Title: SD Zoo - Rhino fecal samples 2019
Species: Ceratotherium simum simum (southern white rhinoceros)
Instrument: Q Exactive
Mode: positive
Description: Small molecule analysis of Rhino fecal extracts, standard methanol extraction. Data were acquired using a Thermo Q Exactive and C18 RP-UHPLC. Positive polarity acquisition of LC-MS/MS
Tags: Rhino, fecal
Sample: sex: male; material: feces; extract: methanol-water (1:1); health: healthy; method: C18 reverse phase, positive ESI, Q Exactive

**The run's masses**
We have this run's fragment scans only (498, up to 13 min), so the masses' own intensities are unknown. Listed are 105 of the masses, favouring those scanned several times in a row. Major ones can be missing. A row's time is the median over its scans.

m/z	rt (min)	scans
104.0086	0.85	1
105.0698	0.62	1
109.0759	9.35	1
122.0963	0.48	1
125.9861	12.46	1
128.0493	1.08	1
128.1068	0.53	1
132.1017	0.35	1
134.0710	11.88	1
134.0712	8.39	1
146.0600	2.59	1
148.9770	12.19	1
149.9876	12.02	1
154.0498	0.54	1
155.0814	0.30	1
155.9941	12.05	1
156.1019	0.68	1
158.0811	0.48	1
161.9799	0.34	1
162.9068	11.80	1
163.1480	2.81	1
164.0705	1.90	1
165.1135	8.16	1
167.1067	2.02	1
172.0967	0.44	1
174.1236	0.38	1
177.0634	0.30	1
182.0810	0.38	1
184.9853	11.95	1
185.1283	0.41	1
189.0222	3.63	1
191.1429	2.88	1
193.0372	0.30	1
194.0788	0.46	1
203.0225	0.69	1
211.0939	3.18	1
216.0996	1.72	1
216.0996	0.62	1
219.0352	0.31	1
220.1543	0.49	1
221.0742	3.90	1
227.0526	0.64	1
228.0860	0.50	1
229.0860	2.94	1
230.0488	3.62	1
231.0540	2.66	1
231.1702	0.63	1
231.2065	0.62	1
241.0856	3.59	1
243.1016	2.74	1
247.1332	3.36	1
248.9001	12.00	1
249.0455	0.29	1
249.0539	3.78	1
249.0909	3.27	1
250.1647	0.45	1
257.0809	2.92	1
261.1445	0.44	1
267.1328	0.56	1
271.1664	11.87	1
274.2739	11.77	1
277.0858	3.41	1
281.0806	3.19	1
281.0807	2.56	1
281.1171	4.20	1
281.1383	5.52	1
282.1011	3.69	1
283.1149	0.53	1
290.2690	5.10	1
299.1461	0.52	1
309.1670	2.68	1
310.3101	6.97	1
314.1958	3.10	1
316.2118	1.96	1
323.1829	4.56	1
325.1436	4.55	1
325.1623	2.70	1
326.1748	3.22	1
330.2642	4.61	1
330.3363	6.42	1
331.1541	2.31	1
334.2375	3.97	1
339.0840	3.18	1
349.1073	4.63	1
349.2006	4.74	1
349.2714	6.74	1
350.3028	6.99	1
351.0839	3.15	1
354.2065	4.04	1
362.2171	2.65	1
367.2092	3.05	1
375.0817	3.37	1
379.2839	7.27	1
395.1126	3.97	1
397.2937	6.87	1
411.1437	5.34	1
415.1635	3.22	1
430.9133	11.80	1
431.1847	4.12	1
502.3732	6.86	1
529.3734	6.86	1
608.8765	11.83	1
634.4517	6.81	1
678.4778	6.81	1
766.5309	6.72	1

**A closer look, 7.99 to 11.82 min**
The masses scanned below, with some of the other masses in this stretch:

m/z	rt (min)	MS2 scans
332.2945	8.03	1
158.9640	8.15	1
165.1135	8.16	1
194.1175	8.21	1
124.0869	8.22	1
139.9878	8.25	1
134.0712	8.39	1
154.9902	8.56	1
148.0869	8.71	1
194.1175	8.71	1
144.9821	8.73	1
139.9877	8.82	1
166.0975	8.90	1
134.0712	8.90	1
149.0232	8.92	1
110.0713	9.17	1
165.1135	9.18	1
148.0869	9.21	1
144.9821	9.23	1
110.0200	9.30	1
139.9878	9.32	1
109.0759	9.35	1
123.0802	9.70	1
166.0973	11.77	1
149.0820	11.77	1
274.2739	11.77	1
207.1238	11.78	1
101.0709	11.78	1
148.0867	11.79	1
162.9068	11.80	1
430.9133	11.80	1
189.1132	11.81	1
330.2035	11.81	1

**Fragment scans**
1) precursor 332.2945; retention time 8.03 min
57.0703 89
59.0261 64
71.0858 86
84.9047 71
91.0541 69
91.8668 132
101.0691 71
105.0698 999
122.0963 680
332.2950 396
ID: Assigned ions: 122.0963 C8H12N+, 105.0698 C8H9+, 57.0703 C4H9+. Ion C22H38NO+, likely [M+H]+ of C22H37NO; structure open. Class: Fatty Acyls.

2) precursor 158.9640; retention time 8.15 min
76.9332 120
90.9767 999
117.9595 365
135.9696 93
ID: Reads as salt cluster ion.

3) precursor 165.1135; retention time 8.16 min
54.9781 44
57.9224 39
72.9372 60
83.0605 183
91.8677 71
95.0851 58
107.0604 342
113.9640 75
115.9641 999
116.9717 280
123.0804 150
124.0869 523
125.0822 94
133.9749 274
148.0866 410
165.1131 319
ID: Ion formula probably C8H13N4+.

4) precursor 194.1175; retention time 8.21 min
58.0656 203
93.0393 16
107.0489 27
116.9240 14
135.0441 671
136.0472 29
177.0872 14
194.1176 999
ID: [M]+ of C11H16NO2; best candidate, uncertain: (4-carboxyphenyl)methyl-trimethylazanium, C[N+](C)(C)Cc1ccc(C(=O)O)cc1.
Candidates for C11H16NO2 [M]+, with the chance of each: (4-carboxyphenyl)methyl-trimethylazanium, C[N+](C)(C)Cc1ccc(C(=O)O)cc1, p=0.58 | (3-carboxyphenyl)methyl-trimethylazanium, C[N+](C)(C)Cc1cccc(C(=O)O)c1, p=0.06 | not listed, p=0.36

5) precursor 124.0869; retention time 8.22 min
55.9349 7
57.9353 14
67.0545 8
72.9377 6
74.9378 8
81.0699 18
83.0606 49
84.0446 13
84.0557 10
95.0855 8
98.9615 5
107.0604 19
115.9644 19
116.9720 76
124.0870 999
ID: Peaks explained: 107.0604 C6H7N2+, 84.0557 C3H6N3+, 83.0606 C4H7N2+. Ion formula C6H10N3+; adduct and structure open.

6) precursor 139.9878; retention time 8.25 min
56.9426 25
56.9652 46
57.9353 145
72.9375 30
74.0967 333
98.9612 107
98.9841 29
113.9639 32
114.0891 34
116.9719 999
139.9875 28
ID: Reads as inorganic or metal-containing ion.

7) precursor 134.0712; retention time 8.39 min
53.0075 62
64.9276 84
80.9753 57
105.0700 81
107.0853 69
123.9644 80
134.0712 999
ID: Ion formula probably C7H8N3+. This scan alone may not settle the call.

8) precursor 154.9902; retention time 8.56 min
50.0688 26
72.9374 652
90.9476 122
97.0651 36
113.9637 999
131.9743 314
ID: Reads as inorganic or metal-containing ion.

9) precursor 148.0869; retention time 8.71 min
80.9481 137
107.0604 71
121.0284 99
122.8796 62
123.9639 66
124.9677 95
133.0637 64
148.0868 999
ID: Ion formula C8H10N3+; adduct and structure open. This scan alone may not settle the call.

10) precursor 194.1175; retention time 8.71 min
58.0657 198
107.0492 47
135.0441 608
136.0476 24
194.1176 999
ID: Peaks explained: 135.0441 C8H7O2+, 107.0492 C7H7O+, 58.0657 C3H8N+. [M]+ of C11H16NO2; best candidate, uncertain: (4-carboxyphenyl)methyl-trimethylazanium, C[N+](C)(C)Cc1ccc(C(=O)O)cc1.
Candidates for C11H16NO2 [M]+, with the chance of each: (4-carboxyphenyl)methyl-trimethylazanium, C[N+](C)(C)Cc1ccc(C(=O)O)cc1, p=0.58 | (3-carboxyphenyl)methyl-trimethylazanium, C[N+](C)(C)Cc1cccc(C(=O)O)c1, p=0.06 | not listed, p=0.36

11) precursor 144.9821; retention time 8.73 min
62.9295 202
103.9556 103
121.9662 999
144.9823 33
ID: Reads as inorganic or metal-containing ion.

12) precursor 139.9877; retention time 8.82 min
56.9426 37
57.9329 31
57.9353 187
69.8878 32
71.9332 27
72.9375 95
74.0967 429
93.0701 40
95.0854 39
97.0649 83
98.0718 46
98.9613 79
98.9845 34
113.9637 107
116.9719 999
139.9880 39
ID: Reads as inorganic or metal-containing ion.

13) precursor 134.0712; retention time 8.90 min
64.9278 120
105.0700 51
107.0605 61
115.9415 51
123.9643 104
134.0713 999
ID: Ion formula C7H8N3+; adduct and structure open. This scan alone may not settle the call.

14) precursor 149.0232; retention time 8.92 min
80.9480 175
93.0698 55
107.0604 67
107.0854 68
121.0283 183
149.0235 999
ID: Ion formula C8H5O3+; adduct and structure open.

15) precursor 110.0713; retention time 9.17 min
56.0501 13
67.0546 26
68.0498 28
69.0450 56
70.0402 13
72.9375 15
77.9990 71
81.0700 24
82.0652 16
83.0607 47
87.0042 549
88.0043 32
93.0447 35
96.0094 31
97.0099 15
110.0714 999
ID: Ion C5H8N3+, likely [M+H]+ of C5H7N3; structure open.

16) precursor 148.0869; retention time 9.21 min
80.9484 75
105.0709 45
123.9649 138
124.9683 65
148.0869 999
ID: Ion formula probably C8H10N3+. This scan alone may not settle the call.

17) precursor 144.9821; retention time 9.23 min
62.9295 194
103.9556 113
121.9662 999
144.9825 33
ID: Reads as inorganic or metal-containing ion.

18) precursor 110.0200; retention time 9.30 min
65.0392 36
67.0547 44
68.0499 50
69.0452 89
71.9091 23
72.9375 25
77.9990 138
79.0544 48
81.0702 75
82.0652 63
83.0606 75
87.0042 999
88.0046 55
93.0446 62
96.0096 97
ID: No annotation.

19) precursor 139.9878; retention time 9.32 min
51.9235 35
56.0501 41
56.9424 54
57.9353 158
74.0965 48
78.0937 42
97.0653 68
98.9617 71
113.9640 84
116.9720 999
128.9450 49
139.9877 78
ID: Reads as inorganic or metal-containing ion.

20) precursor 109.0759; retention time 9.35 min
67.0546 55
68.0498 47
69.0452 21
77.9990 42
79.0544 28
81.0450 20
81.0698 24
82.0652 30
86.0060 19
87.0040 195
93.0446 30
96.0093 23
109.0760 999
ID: Ion C6H9N2+, likely [M+H]+ of C6H8N2; structure open.

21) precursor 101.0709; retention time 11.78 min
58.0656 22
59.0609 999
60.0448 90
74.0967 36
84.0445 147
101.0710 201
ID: Ion C4H9N2O+, likely [M+H]+ of C4H8N2O; structure open. Class: Carboxylic acids and derivatives.
Candidates for C4H8N2O [M+H]+, with the chance of each: N-(1-aminoethylidene)acetamide, CC(=O)N=C(C)N, p=0.20 | N-(methyliminomethyl)acetamide, CN=CNC(C)=O, p=0.05 | not listed, p=0.75

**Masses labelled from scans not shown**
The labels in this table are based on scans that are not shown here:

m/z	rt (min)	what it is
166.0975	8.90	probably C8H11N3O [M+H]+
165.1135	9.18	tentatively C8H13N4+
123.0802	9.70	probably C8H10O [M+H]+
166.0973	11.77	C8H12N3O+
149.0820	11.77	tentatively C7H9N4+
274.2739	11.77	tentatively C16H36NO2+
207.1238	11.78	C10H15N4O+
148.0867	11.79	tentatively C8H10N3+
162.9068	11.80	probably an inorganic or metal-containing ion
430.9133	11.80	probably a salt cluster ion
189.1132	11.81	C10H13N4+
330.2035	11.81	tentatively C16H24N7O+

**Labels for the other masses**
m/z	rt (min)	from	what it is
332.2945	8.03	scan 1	probably C22H37NO [M+H]+
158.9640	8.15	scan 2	probably a salt cluster ion
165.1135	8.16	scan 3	tentatively C8H13N4+
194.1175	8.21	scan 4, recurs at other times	tentatively (4-carboxyphenyl)methyl-trimethylazanium, C11H16NO2 [M]+, usually a lab contaminant (perhaps background, or a peak's tail)
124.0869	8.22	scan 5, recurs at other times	probably C6H10N3+ (perhaps background, or a peak's tail)
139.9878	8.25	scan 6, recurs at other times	probably an inorganic or metal-containing ion (perhaps background, or a peak's tail)
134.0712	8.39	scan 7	tentatively C7H8N3+
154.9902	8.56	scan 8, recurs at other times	probably an inorganic or metal-containing ion (perhaps background, or a peak's tail)
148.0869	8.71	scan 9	probably C8H10N3+
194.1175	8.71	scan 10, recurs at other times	tentatively (4-carboxyphenyl)methyl-trimethylazanium, C11H16NO2 [M]+, usually a lab contaminant (perhaps background, or a peak's tail)
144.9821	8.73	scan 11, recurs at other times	probably an inorganic or metal-containing ion (perhaps background, or a peak's tail)
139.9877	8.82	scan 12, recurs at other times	probably an inorganic or metal-containing ion (perhaps background, or a peak's tail)
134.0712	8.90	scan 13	probably C7H8N3+
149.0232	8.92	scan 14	probably C8H5O3+
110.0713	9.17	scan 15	probably C5H7N3 [M+H]+
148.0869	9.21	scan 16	tentatively C8H10N3+
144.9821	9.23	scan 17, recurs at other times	probably an inorganic or metal-containing ion (perhaps background, or a peak's tail)
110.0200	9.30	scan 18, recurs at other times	no label (perhaps background, or a peak's tail)
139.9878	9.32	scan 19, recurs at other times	probably an inorganic or metal-containing ion (perhaps background, or a peak's tail)
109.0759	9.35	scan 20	probably C6H8N2 [M+H]+
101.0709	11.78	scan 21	probably C4H8N2O [M+H]+